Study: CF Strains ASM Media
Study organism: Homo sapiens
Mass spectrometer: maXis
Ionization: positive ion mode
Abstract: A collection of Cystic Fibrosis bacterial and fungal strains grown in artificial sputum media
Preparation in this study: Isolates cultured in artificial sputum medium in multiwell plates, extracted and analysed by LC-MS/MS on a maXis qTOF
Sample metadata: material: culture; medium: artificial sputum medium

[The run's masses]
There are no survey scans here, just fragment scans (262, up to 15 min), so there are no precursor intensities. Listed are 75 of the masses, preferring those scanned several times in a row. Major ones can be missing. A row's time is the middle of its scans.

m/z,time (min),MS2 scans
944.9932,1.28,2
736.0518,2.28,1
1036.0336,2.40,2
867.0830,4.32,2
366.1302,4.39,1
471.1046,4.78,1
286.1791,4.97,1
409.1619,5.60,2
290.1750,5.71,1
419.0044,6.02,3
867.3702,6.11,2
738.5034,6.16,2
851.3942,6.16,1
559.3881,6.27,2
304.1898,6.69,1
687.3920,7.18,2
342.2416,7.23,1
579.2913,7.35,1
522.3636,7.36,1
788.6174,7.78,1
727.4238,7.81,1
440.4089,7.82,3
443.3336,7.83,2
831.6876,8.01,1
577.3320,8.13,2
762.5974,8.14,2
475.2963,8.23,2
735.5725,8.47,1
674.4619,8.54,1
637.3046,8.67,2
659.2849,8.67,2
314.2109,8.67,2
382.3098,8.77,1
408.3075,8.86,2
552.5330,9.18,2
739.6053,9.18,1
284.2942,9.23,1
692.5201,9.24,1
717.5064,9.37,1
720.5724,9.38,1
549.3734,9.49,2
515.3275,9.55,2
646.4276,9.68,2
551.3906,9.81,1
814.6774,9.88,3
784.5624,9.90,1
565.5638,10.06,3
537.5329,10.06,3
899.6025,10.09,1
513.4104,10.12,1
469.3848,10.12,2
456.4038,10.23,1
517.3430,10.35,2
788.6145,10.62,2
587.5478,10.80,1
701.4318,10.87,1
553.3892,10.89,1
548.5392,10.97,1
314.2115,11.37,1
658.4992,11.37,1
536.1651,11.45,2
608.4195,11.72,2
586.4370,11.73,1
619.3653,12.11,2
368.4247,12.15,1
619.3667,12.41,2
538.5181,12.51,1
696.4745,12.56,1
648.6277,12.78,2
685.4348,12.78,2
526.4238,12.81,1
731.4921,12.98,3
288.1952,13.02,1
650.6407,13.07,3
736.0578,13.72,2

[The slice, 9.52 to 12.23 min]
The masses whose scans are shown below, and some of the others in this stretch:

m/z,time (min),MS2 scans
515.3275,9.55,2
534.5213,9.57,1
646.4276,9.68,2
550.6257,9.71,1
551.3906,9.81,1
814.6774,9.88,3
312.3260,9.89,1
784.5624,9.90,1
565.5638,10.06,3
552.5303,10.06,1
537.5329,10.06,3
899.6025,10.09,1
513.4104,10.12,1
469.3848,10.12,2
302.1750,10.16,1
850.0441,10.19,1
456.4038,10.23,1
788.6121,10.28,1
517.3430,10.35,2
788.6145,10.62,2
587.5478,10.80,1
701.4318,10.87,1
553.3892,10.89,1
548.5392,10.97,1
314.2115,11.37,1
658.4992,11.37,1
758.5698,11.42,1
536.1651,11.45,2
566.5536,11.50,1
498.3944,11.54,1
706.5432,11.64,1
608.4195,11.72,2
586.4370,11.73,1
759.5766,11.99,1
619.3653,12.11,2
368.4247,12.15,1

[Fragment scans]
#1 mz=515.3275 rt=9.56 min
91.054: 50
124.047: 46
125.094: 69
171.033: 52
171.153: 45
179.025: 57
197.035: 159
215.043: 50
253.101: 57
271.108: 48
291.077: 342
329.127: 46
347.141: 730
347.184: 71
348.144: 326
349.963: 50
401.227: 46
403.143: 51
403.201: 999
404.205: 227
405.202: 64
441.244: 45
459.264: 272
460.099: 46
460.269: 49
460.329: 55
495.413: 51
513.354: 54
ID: Likely formula C31H47O4P ([M+H]+, ion C31H48O4P+). Confidence 0.85.
Possible structures for C31H47O4P [M+H]+ (probability):
- 0.06 CC(=O)CP(=O)(Oc1ccc(C(C)(C)C)cc1C(C)(C)C)Oc1ccc(C(C)(C)C)cc1C(C)(C)C (in silico)
- 0.06 CC(C)(C)c1cc2c(c(C(C)(C)C)c1)OP(=O)(O)Oc1c(cc(C(C)(C)C)cc1C(C)(C)C)CCC2
- 0.88 something else
Peak assignments:
- 459.264 C27H40O4P+ loss of C4H8
- 403.201 C23H32O4P+ loss of C8H16
- 401.227 C24H34O3P+ loss of C7H14O
- 347.141 C19H24O4P+ loss of C12H24
- 291.077 C15H16O4P+
- 271.108 C13H20O4P+
- 197.035 C9H10O3P+
- 91.054 C7H7+

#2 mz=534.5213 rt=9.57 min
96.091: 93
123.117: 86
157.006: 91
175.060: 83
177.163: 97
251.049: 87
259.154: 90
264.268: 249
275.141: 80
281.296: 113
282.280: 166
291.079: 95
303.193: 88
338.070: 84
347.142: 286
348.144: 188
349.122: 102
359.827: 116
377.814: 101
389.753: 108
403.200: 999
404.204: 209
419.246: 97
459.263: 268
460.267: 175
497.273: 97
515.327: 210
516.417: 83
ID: Best ion formula, uncertain: C35H68NO2+. This scan alone may not settle the call. Some main peaks are unassigned, so the spectrum may be mixed.

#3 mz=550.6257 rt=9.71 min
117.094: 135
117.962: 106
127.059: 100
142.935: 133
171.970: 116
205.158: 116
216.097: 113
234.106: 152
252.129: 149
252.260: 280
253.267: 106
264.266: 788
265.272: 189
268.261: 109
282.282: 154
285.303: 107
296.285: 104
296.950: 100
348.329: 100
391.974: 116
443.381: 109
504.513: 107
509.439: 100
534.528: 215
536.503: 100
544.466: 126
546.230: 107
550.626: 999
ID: Best ion formula, uncertain: C38H80N+. This scan alone may not settle the call. Some main peaks are unassigned, so the spectrum may be mixed.

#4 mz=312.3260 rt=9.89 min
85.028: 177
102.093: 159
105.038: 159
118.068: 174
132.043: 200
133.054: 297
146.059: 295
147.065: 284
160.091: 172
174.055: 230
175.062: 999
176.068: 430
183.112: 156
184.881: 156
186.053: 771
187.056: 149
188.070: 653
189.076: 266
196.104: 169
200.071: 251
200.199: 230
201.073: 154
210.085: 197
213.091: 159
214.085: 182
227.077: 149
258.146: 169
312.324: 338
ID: Best ion formula, uncertain: C20H42NO+. This scan alone may not settle the call. Some main peaks are unassigned, so the spectrum may be mixed.

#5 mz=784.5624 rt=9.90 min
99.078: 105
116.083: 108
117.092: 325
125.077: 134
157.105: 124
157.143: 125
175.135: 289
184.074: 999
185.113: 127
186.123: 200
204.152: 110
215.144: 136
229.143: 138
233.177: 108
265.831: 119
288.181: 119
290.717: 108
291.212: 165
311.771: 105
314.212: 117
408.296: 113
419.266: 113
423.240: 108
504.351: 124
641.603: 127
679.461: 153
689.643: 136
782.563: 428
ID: Small ions: 157.143 C7H17N4+, 117.092 C6H13O2+. No formula scored well. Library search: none.

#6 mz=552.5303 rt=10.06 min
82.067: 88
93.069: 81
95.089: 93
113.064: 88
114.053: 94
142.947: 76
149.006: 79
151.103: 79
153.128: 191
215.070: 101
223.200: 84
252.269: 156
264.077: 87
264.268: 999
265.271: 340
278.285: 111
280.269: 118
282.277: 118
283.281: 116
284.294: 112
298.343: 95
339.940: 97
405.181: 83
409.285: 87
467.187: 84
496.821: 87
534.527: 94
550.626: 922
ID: Likely formula C35H69NO3 ([M+H]+, ion C35H70NO3+). This scan alone may not settle the call. Confidence 0.72.
Peak assignments:
- 534.527 C35H68NO2+ loss of H2O
- 284.294 C18H38NO+
- 282.277 C18H36NO+
- 278.285 C19H36N+
- 264.268 C18H34N+
- 252.269 C17H34N+
- 153.128 C10H17O+
- 93.069 C7H9+

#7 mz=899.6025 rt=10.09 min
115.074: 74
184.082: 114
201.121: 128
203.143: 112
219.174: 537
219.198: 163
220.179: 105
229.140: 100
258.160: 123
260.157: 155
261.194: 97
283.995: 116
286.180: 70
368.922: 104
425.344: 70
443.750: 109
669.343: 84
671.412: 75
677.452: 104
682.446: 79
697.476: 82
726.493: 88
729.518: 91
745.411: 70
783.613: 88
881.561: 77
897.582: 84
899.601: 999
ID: Best ion formula, uncertain: C56H83O9+. This ion alone may not settle the call.

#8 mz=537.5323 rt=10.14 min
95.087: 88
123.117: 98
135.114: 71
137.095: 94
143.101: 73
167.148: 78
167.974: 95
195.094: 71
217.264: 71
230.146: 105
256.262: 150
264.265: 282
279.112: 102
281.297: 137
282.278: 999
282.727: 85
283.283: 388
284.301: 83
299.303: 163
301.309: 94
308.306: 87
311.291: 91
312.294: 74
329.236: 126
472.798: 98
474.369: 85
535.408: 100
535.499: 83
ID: Best ion formula, uncertain: C34H69N2O2+. This scan alone may not settle the call. Confidence 0.73.
Possible structures for C34H68N2O2 [M+H]+ (probability):
- 0.24 N-[2-(hexadecanoylamino)ethyl]hexadecanamide, CCCCCCCCCCCCCCCC(=O)NCCNC(=O)CCCCCCCCCCCCCCC
- 0.76 something else
Peak assignments:
- 301.309 C19H41O2+
- 299.303 C18H39N2O+
- 282.278 C18H36NO+
- 281.297 C18H37N2+
- 256.262 C16H34NO+
- 137.095 C9H13O+
- 123.117 C9H15+
- 95.087 C7H11+

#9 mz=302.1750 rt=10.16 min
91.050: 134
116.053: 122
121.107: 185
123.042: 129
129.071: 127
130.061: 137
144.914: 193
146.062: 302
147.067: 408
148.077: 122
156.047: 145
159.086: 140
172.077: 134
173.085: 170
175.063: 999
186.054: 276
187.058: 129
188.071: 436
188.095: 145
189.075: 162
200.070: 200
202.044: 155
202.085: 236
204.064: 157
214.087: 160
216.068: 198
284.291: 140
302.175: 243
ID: Likely formula C18H23NO3 ([M+H]+, ion C18H24NO3+). Some main peaks are unassigned, so the spectrum may be mixed.

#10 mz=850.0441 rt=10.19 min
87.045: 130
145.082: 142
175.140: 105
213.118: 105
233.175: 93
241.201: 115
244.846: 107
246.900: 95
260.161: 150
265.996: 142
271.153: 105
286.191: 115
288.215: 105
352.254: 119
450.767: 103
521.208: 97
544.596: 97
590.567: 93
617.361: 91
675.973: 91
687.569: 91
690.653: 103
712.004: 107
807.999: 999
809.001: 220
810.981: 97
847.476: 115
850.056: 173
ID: Mass differences fit C3H6 to 807.999. Small ions: 87.045 C4H7O2+. No formula scored well. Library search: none.

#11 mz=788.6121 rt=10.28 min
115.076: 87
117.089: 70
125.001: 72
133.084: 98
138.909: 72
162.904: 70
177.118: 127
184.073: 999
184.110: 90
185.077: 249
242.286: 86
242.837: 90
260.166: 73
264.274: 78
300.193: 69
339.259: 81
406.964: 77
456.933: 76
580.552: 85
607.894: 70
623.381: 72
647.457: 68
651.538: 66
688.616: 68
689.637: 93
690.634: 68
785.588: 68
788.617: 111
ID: Fragments are those of a phosphatidylcholine. Mass fits PC 36:1, C44H86NO8P, as [M+H]+.
Peak assignments:
- 788.617 C44H87NO8P+ precursor
- 690.634 C44H84NO4+ loss of H3PO4
- 300.193 C12H31NO5P+
- 260.166 C16H22NO2+
- 242.286 C16H36N+
- 184.110 C6H19NO3P+
- 184.073 C5H15NO4P+
- 125.001 C2H6O4P+
- 115.076 C6H11O2+

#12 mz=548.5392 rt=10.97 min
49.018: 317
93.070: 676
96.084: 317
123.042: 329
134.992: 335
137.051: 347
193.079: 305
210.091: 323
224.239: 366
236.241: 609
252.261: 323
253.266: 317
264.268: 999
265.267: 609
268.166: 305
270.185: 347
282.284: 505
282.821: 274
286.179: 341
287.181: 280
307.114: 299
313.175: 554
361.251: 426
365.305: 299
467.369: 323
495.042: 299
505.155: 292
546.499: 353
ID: ceramide; Cer 18:1;O2/18:0; C36H71NO3; [M+H-H2O]+. Double-bond positions are not determined.
Peak assignments:
- 264.268 C18H34N+
- 224.239 C15H30N+
- 93.070 C7H9+

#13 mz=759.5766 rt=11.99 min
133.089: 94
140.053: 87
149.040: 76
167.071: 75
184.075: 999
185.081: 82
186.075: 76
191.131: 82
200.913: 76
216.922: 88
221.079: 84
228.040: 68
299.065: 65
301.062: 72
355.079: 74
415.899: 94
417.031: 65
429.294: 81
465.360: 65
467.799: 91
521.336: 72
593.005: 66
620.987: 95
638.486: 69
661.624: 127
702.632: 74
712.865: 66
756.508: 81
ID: Best ion formula, uncertain: C42H81NO8P+. What was isolated is the M+1 isotope of that ion. Confidence 0.57.

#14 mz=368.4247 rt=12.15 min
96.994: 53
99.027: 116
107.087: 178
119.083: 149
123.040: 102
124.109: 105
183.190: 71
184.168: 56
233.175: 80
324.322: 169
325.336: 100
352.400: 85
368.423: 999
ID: Best ion formula, uncertain: C25H54N+.

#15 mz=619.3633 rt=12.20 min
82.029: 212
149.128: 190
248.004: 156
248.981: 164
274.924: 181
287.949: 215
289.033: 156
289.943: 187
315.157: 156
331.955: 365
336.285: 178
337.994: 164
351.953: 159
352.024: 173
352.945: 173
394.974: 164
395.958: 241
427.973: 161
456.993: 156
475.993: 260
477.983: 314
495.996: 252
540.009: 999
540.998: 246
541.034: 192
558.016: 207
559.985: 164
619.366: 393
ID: Small ions: 149.128 C6H17N2O2+, 82.029 C4H4NO+. No formula scored well. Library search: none.

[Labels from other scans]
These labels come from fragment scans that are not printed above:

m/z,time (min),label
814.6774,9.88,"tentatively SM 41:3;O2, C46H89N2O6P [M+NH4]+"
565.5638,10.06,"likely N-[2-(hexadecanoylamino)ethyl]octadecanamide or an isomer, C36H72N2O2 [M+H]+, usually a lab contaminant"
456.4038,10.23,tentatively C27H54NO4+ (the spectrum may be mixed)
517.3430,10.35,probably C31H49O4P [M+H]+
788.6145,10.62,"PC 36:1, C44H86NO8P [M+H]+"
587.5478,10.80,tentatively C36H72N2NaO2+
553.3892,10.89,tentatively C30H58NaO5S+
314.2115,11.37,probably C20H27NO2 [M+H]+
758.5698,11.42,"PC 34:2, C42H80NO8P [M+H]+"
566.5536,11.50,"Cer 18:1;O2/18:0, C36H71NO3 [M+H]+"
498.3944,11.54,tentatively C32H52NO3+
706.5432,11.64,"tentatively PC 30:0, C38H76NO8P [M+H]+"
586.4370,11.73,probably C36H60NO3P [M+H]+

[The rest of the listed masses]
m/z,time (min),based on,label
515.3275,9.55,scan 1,probably C31H47O4P [M+H]+
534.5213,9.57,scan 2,tentatively C35H68NO2+ (the spectrum may be mixed)
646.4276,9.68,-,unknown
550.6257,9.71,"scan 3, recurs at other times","tentatively C38H80N+ (the spectrum may be mixed) (perhaps background, or a peak's tail)"
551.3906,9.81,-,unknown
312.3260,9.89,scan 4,tentatively C20H42NO+ (the spectrum may be mixed)
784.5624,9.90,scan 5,unknown
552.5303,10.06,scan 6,probably C35H69NO3 [M+H]+
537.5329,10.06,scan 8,tentatively C34H69N2O2+
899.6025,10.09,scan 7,tentatively C56H83O9+
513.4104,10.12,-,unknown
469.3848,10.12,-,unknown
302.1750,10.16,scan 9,probably C18H23NO3 [M+H]+ (the spectrum may be mixed)
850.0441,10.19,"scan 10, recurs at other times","unknown (perhaps background, or a peak's tail)"
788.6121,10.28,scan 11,"PC 36:1, C44H86NO8P [M+H]+"
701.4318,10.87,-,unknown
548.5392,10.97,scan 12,"Cer 18:1;O2/18:0, C36H71NO3 [M+H-H2O]+"
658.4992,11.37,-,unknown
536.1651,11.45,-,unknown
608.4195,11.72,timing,probably [M+Na]+ of the molecule that gives 586.4370 (C36H60NO3P)
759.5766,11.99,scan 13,perhaps an isotope peak of C42H81NO8P+
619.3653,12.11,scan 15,unknown
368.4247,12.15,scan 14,tentatively C25H54N+

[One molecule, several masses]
- At 11.73 min, 2 masses probably come from one molecule, C36H60NO3P: 586.4370 [M+H]+ and 608.4195 [M+Na]+.